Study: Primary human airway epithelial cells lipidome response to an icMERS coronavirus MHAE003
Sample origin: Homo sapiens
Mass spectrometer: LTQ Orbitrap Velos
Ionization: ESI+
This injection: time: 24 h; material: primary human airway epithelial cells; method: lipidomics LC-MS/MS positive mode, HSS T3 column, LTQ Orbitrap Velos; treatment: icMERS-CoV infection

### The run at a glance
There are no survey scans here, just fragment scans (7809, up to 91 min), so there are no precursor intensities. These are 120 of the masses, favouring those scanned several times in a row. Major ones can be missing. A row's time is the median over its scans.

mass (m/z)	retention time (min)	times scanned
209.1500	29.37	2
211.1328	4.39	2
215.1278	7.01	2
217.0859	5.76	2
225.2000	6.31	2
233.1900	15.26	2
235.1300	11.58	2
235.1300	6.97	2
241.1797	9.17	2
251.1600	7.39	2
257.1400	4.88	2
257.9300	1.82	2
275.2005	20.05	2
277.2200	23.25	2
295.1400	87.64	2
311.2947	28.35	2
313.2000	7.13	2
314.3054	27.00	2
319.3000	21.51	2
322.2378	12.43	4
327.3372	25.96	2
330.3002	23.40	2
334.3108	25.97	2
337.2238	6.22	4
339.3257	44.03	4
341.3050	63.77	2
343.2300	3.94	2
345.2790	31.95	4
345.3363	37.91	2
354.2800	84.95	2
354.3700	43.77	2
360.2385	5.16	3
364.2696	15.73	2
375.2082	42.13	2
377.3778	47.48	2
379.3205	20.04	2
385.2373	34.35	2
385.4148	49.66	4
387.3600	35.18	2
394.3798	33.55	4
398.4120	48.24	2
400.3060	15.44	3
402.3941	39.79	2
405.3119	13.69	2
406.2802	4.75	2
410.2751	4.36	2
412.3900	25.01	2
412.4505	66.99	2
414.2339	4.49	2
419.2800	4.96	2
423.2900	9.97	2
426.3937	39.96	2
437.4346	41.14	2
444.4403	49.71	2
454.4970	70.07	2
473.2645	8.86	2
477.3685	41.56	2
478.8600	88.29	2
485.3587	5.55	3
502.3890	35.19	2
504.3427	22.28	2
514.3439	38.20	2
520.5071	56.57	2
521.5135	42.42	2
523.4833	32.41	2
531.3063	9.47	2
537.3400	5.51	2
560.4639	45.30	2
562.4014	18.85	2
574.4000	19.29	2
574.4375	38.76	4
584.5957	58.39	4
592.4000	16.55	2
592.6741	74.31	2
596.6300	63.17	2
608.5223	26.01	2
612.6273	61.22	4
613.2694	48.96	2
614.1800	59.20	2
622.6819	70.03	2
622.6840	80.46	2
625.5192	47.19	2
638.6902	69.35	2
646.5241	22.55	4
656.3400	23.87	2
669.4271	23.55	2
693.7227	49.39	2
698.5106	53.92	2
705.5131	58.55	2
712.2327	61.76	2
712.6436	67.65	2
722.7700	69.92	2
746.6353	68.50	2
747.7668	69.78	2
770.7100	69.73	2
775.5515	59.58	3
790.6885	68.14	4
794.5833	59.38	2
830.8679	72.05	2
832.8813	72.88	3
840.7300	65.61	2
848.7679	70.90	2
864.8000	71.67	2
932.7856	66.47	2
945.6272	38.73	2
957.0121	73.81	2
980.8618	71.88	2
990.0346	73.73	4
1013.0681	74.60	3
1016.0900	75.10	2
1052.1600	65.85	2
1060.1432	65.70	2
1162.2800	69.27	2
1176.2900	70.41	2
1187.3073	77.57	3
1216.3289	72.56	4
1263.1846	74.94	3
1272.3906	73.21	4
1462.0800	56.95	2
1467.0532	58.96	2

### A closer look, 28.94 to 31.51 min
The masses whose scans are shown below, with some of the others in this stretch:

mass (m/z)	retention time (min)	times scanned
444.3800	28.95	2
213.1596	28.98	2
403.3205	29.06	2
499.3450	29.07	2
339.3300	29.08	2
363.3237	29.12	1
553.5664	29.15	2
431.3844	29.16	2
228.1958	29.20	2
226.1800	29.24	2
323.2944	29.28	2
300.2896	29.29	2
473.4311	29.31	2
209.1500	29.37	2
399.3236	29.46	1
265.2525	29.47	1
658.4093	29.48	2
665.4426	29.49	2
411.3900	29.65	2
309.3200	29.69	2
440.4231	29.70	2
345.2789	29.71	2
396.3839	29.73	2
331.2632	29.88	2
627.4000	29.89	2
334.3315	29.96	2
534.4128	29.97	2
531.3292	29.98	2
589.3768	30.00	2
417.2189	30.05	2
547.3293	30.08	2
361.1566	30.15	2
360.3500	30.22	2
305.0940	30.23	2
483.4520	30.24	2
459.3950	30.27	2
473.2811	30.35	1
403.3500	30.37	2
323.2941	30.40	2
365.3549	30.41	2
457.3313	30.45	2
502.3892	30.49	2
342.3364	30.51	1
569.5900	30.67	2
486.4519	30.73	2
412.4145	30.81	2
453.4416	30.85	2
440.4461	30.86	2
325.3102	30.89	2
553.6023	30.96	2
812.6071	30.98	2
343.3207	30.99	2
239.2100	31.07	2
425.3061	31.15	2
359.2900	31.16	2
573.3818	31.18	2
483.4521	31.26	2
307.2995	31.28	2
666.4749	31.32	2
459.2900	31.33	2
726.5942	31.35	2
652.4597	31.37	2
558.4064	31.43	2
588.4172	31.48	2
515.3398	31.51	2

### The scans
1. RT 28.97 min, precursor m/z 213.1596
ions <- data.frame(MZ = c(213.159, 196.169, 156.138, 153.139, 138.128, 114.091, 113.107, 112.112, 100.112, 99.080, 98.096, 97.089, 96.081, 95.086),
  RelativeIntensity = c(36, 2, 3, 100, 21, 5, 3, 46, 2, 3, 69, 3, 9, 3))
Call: Likely formula C11H20N2O2 ([M+H]+, ion C11H21N2O2+).
Peaks: 213.159 C11H21N2O2+ precursor; 153.139 C9H17N2+ (loss of C2H4O2); 138.128 C9H16N+ (loss of C2H5NO2); 114.091 C6H12NO+ (loss of C5H9NO); 112.112 C7H14N+; 98.096 C6H12N+; 96.081 C6H10N+

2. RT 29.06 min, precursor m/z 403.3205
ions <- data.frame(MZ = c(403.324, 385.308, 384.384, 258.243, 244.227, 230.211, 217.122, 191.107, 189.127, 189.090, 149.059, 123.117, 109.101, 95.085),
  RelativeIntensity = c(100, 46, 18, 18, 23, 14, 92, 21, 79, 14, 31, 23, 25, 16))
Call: Ion formula probably C26H43O3+.
Peaks: 403.324 C26H43O3+ precursor; 385.308 C26H41O2+ (loss of H2O); 217.122 C14H17O2+; 191.107 C12H15O2+; 189.127 C13H17O+; 189.090 C12H13O2+; 149.059 C9H9O2+; 123.117 C9H15+; 109.101 C8H13+; 95.085 C7H11+

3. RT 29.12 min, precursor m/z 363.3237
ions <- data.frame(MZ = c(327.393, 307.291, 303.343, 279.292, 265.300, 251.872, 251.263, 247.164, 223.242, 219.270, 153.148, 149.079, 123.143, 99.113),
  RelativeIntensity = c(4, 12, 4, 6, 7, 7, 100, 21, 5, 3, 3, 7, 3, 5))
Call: Ion formula probably C22H44NaO2+. Another ion of the same compound would help confirm this.

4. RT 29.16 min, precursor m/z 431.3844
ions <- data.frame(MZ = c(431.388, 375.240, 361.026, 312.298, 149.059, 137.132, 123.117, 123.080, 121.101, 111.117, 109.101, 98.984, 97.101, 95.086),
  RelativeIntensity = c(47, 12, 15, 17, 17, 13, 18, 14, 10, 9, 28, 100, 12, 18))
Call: By mass alone: 137.132 C10H17+, 123.117 C9H15+, 121.101 C9H13+, 111.117 C8H15+, 109.101 C8H13+, 97.101 C7H13+, 95.086 C7H11+. Formula: undetermined. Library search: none.

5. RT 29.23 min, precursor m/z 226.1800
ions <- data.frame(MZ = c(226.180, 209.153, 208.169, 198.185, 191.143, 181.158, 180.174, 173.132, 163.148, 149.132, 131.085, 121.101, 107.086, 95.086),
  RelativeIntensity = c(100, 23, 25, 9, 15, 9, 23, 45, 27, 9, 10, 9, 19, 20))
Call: Ion formula C13H24NO2+; adduct and structure open.
Peaks: 226.180 C13H24NO2+ precursor; 209.153 C13H21O2+ (loss of NH3); 208.169 C13H22NO+ (loss of H2O); 198.185 C12H24NO+ (loss of CO); 191.143 C13H19O+ (loss of H2O + NH3); 181.158 C12H21O+ (loss of CH3NO); 180.174 C12H22N+ (loss of CH2O2); 173.132 C13H17+ (loss of 2 H2O + NH3); 163.148 C12H19+ (loss of CH5NO2); 149.132 C11H17+ (loss of C2H7NO2); 131.085 C10H11+; 121.101 C9H13+; 107.086 C8H11+; 95.086 C7H11+

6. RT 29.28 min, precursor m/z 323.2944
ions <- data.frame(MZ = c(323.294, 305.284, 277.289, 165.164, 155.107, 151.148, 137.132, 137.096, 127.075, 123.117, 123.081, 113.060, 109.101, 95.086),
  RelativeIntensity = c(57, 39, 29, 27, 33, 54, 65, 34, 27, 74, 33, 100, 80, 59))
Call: Likely formula C21H38O2 ([M+H]+, ion C21H39O2+).
Peaks: 323.294 C21H39O2+ precursor; 305.284 C21H37O+ (loss of H2O); 277.289 C20H37+ (loss of CH2O2); 165.164 C12H21+; 155.107 C9H15O2+; 151.148 C11H19+; 137.132 C10H17+; 137.096 C9H13O+; 127.075 C7H11O2+; 123.117 C9H15+; 123.081 C8H11O+; 113.060 C6H9O2+; 109.101 C8H13+; 95.086 C7H11+
Possible structures for C21H38O2 [M+H]+ (probability): 16% 3-Hexadecyl-5-methylfuran-2(5H)-one, CCCCCCCCCCCCCCCCC1=CC(C)OC1=O; 84% not listed

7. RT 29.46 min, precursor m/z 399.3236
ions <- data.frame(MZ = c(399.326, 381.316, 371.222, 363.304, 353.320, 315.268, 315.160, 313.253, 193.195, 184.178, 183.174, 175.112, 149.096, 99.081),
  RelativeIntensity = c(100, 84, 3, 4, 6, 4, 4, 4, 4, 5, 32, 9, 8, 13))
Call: Ion formula probably C27H43O2+.
Peaks: 399.326 C27H43O2+ precursor; 381.316 C27H41O+ (loss of H2O); 363.304 C27H39+ (loss of 2 H2O); 353.320 C26H41+ (loss of CH2O2); 315.268 C22H35O+ (loss of C5H8O); 313.253 C22H33O+ (loss of C5H10O); 193.195 C14H25+; 183.174 C12H23O+; 175.112 C12H15O+; 149.096 C10H13O+; 99.081 C6H11O+

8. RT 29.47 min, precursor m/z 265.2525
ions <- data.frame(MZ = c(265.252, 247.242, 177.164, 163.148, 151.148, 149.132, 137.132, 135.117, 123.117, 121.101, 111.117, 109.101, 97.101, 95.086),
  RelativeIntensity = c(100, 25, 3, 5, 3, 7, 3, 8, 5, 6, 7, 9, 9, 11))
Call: Ion formula C18H33O+; adduct and structure open. Class: Fatty Acyls.
Peaks: 265.252 C18H33O+ precursor; 247.242 C18H31+ (loss of H2O); 177.164 C13H21+ (loss of C5H12O); 163.148 C12H19+; 151.148 C11H19+; 149.132 C11H17+; 137.132 C10H17+; 135.117 C10H15+; 123.117 C9H15+; 121.101 C9H13+; 111.117 C8H15+; 109.101 C8H13+; 97.101 C7H13+; 95.086 C7H11+

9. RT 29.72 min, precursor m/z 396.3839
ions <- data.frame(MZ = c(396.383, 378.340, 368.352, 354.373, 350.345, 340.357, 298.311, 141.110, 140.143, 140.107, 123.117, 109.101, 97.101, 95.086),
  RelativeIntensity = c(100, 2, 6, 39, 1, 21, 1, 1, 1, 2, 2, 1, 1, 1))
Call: Ion formula C25H50NO2+; adduct and structure open.
Peaks: 396.383 C25H50NO2+ precursor; 368.352 C23H46NO2+ (loss of C2H4); 354.373 C23H48NO+ (loss of C2H2O); 340.357 C22H46NO+ (loss of C3H4O); 123.117 C9H15+

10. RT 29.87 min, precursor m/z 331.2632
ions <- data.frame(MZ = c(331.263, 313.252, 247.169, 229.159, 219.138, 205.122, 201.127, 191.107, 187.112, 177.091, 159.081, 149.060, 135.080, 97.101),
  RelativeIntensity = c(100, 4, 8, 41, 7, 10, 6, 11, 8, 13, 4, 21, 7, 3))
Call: Ion formula C22H35O2+; adduct and structure open.
Peaks: 331.263 C22H35O2+ precursor; 313.252 C22H33O+ (loss of H2O); 247.169 C16H23O2+ (loss of C6H12); 229.159 C16H21O+; 219.138 C14H19O2+; 205.122 C13H17O2+; 201.127 C14H17O+; 191.107 C12H15O2+; 187.112 C13H15O+; 177.091 C11H13O2+; 159.081 C11H11O+; 149.060 C9H9O2+; 135.080 C9H11O+; 97.101 C7H13+

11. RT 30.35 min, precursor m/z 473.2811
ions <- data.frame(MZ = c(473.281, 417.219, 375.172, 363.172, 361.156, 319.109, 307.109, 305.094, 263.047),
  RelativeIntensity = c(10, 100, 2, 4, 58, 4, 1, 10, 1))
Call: Likely formula C28H41O4P ([M+H]+, ion C28H42O4P+). Class: Organic phosphoric acids and derivatives.
Peaks: 473.281 C28H42O4P+ precursor; 417.219 C24H34O4P+ (loss of C4H8); 363.172 C20H28O4P+; 361.156 C20H26O4P+; 305.094 C16H18O4P+
Possible structures for C28H41O4P [M+H]+ (probability): 49% CC(C)(C)c1cc2c(c(C(C)(C)C)c1)OP(=O)(O)Oc1c-2cc(C(C)(C)C)cc1C(C)(C)C; 3% CCCc1cc2c(c(C(C)(C)C)c1)OP(=O)(O)Oc1c(cc(CCC)cc1C(C)(C)C)CC2; 48% not listed

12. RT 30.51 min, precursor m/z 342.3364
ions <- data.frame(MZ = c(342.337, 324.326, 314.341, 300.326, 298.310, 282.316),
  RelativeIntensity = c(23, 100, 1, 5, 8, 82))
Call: Likely formula C21H43NO2 ([M+H]+, ion C21H44NO2+).
Peaks: 342.337 C21H44NO2+ precursor; 324.326 C21H42NO+ (loss of H2O); 300.326 C19H42NO+ (loss of C2H2O); 298.310 C19H40NO+ (loss of C2H4O); 282.316 C19H40N+ (loss of C2H4O2)

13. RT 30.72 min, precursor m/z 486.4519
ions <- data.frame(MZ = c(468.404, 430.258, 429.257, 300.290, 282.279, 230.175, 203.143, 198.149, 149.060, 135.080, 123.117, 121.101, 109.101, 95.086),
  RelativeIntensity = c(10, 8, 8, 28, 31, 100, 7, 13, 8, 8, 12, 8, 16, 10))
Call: Ion formula probably C29H60NO4+.
Peaks: 300.290 C18H38NO2+; 282.279 C18H36NO+; 230.175 C12H24NO3+; 203.143 C14H19O+; 198.149 C11H20NO2+; 135.080 C9H11O+; 123.117 C9H15+; 121.101 C9H13+; 109.101 C8H13+; 95.086 C7H11+

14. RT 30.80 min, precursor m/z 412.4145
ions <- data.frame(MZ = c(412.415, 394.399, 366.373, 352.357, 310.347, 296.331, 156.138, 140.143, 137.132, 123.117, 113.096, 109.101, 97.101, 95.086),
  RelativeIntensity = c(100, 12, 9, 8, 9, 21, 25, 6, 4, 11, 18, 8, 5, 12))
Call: Ion formula probably C26H54NO2+.
Peaks: 412.415 C26H54NO2+ precursor; 366.373 C24H48NO+ (loss of C2H6O); 352.357 C23H46NO+ (loss of C3H8O); 310.347 C21H44N+; 296.331 C20H42N+; 156.138 C9H18NO+; 140.143 C9H18N+; 137.132 C10H17+; 123.117 C9H15+; 113.096 C7H13O+; 109.101 C8H13+; 97.101 C7H13+; 95.086 C7H11+

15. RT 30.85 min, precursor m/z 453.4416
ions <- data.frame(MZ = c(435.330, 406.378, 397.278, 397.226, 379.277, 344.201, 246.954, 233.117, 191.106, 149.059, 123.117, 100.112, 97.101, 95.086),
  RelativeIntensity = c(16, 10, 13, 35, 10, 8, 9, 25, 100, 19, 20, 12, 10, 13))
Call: Ion formula probably C28H57N2O2+. Another ion of the same compound would help confirm this.

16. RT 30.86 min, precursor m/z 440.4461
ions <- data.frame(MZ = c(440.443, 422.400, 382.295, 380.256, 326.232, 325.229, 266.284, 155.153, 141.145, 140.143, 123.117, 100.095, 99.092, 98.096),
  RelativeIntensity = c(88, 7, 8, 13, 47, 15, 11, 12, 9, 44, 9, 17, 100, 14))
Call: Ion formula probably C28H58NO2+. This scan alone may not settle the call.

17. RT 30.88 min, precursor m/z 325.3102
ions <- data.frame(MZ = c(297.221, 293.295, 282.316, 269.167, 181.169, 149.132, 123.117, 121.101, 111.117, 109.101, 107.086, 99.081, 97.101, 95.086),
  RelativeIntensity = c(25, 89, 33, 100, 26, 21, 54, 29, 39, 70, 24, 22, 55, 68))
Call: Likely formula C21H40O2 ([M+H]+, ion C21H41O2+).
Peaks: 149.132 C11H17+; 123.117 C9H15+; 121.101 C9H13+; 111.117 C8H15+; 109.101 C8H13+; 107.086 C8H11+; 99.081 C6H11O+; 97.101 C7H13+; 95.086 C7H11+

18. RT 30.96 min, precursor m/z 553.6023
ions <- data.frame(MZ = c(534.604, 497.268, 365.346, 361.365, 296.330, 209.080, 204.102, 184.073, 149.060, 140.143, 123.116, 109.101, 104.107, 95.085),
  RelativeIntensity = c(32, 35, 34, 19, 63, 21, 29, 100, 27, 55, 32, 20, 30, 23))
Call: By mass alone: 140.143 C9H18N+, 123.116 C9H15+, 109.101 C8H13+, 104.107 C5H14NO+, 95.085 C7H11+. Possible markers: 104.107 (choline). Formula: undetermined. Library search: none.

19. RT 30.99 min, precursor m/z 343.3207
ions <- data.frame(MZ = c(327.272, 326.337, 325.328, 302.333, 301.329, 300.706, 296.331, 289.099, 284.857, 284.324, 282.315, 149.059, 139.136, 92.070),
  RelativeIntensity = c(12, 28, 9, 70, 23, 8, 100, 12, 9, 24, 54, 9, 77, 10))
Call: Ion formula probably C21H43O3+. Another ion of the same compound would help confirm this. Much of the strong signal is not assigned to this ion.

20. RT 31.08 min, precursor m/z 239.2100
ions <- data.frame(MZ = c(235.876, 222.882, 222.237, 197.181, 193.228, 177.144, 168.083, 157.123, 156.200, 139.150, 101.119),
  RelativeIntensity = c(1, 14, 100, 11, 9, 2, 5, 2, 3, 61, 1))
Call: Ion formula C14H27N2O+; adduct and structure open. This scan alone may not settle the call. Much of the strong signal is not assigned to this ion.

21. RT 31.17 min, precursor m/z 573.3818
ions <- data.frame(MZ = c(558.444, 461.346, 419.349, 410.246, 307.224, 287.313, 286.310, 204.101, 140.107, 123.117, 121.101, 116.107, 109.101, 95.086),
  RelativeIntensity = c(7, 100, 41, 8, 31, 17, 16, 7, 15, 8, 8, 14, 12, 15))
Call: By mass alone: 123.117 C9H15+, 121.101 C9H13+, 109.101 C8H13+, 95.086 C7H11+. Formula: undetermined. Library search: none.

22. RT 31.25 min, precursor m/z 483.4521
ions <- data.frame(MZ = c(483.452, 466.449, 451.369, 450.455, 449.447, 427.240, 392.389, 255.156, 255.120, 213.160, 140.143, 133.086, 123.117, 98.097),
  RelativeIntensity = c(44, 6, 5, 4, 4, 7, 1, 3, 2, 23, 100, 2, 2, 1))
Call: By mass alone: 140.143 C9H18N+. Formula candidates: C29H59N2O3+ 0.25. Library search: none.

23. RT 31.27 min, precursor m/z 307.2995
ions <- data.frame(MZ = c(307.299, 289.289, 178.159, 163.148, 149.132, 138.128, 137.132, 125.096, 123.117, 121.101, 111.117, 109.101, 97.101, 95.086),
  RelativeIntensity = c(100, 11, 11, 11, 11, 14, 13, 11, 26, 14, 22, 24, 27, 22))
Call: Ion formula C21H39O+; adduct and structure open.
Peaks: 307.299 C21H39O+ precursor; 289.289 C21H37+ (loss of H2O); 163.148 C12H19+; 149.132 C11H17+; 137.132 C10H17+; 125.096 C8H13O+; 123.117 C9H15+; 121.101 C9H13+; 111.117 C8H15+; 109.101 C8H13+; 97.101 C7H13+; 95.086 C7H11+

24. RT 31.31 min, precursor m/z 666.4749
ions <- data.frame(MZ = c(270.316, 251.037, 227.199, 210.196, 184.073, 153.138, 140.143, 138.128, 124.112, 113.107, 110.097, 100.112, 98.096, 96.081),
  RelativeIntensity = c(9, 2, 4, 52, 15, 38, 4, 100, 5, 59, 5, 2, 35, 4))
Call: By mass alone: 153.138 C9H17N2+, 138.128 C9H16N+, 124.112 C8H14N+, 113.107 C6H13N2+, 110.097 C7H12N+, 98.096 C6H12N+. Formula: undetermined. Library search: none.

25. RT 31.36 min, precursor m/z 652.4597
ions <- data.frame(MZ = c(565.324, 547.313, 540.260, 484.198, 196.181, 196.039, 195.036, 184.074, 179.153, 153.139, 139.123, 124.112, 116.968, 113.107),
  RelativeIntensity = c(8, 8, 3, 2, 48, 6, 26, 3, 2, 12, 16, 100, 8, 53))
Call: By mass alone: 153.139 C9H17N2+, 139.123 C8H15N2+, 124.112 C8H14N+, 113.107 C6H13N2+. Formula: undetermined. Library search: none.

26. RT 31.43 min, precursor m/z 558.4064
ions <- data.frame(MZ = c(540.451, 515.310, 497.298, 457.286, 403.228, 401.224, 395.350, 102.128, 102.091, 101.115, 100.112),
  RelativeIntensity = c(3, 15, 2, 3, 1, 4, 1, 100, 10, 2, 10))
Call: By mass alone: 102.128 C6H16N+, 100.112 C6H14N+. Formula candidates: C34H57NO3P+ 0.10. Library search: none.

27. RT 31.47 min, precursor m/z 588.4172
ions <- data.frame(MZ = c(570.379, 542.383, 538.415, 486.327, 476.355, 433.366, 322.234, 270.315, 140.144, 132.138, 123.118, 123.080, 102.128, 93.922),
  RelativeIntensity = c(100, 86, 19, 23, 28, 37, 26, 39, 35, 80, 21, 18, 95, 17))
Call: By mass alone: 140.144 C9H18N+, 132.138 C7H18NO+, 123.118 C9H15+, 102.128 C6H16N+. Formula: undetermined. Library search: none.

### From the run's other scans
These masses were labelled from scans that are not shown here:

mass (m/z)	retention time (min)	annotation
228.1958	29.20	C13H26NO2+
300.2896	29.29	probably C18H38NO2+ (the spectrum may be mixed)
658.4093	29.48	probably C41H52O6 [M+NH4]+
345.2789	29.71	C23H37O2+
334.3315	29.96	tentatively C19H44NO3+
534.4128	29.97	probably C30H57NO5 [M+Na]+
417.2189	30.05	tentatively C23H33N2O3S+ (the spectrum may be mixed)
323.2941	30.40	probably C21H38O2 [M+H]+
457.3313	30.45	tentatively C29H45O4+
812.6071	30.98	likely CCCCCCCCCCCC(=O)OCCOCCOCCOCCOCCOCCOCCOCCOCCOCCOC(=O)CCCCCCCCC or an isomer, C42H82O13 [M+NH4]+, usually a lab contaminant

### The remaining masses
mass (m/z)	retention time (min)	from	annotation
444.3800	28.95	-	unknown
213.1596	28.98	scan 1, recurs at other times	probably C11H20N2O2 [M+H]+ (perhaps background, or a peak's tail)
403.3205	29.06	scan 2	tentatively C26H43O3+
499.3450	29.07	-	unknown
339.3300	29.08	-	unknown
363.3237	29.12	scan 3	tentatively C22H44NaO2+
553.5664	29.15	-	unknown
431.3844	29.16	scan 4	unknown
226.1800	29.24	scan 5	C13H24NO2+
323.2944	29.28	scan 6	probably C21H38O2 [M+H]+
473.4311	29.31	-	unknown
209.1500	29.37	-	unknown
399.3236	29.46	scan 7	tentatively C27H43O2+
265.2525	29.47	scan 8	C18H33O+
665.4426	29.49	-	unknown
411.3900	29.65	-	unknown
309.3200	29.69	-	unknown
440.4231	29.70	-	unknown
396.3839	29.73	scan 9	C25H50NO2+
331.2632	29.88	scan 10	C22H35O2+
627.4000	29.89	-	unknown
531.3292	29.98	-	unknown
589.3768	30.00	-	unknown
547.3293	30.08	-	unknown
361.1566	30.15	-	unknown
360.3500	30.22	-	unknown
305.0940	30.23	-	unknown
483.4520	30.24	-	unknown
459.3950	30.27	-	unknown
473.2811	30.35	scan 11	probably C28H41O4P [M+H]+
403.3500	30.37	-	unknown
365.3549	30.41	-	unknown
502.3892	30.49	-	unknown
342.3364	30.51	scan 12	probably C21H43NO2 [M+H]+
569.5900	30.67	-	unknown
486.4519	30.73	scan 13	tentatively C29H60NO4+
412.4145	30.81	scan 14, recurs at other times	tentatively C26H54NO2+ (perhaps background, or a peak's tail)
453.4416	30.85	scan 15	tentatively C28H57N2O2+
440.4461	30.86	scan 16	tentatively C28H58NO2+
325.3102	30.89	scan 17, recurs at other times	probably C21H40O2 [M+H]+ (perhaps background, or a peak's tail)
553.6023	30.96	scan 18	unknown
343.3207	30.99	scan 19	tentatively C21H43O3+ (the spectrum may be mixed)
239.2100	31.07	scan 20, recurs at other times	probably C14H27N2O+ (the spectrum may be mixed) (perhaps background, or a peak's tail)
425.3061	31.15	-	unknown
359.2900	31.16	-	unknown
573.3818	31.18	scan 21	unknown
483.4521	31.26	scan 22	unknown
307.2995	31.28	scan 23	C21H39O+
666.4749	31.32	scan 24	unknown
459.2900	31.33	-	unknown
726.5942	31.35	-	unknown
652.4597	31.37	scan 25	unknown
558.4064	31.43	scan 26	unknown
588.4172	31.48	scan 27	unknown
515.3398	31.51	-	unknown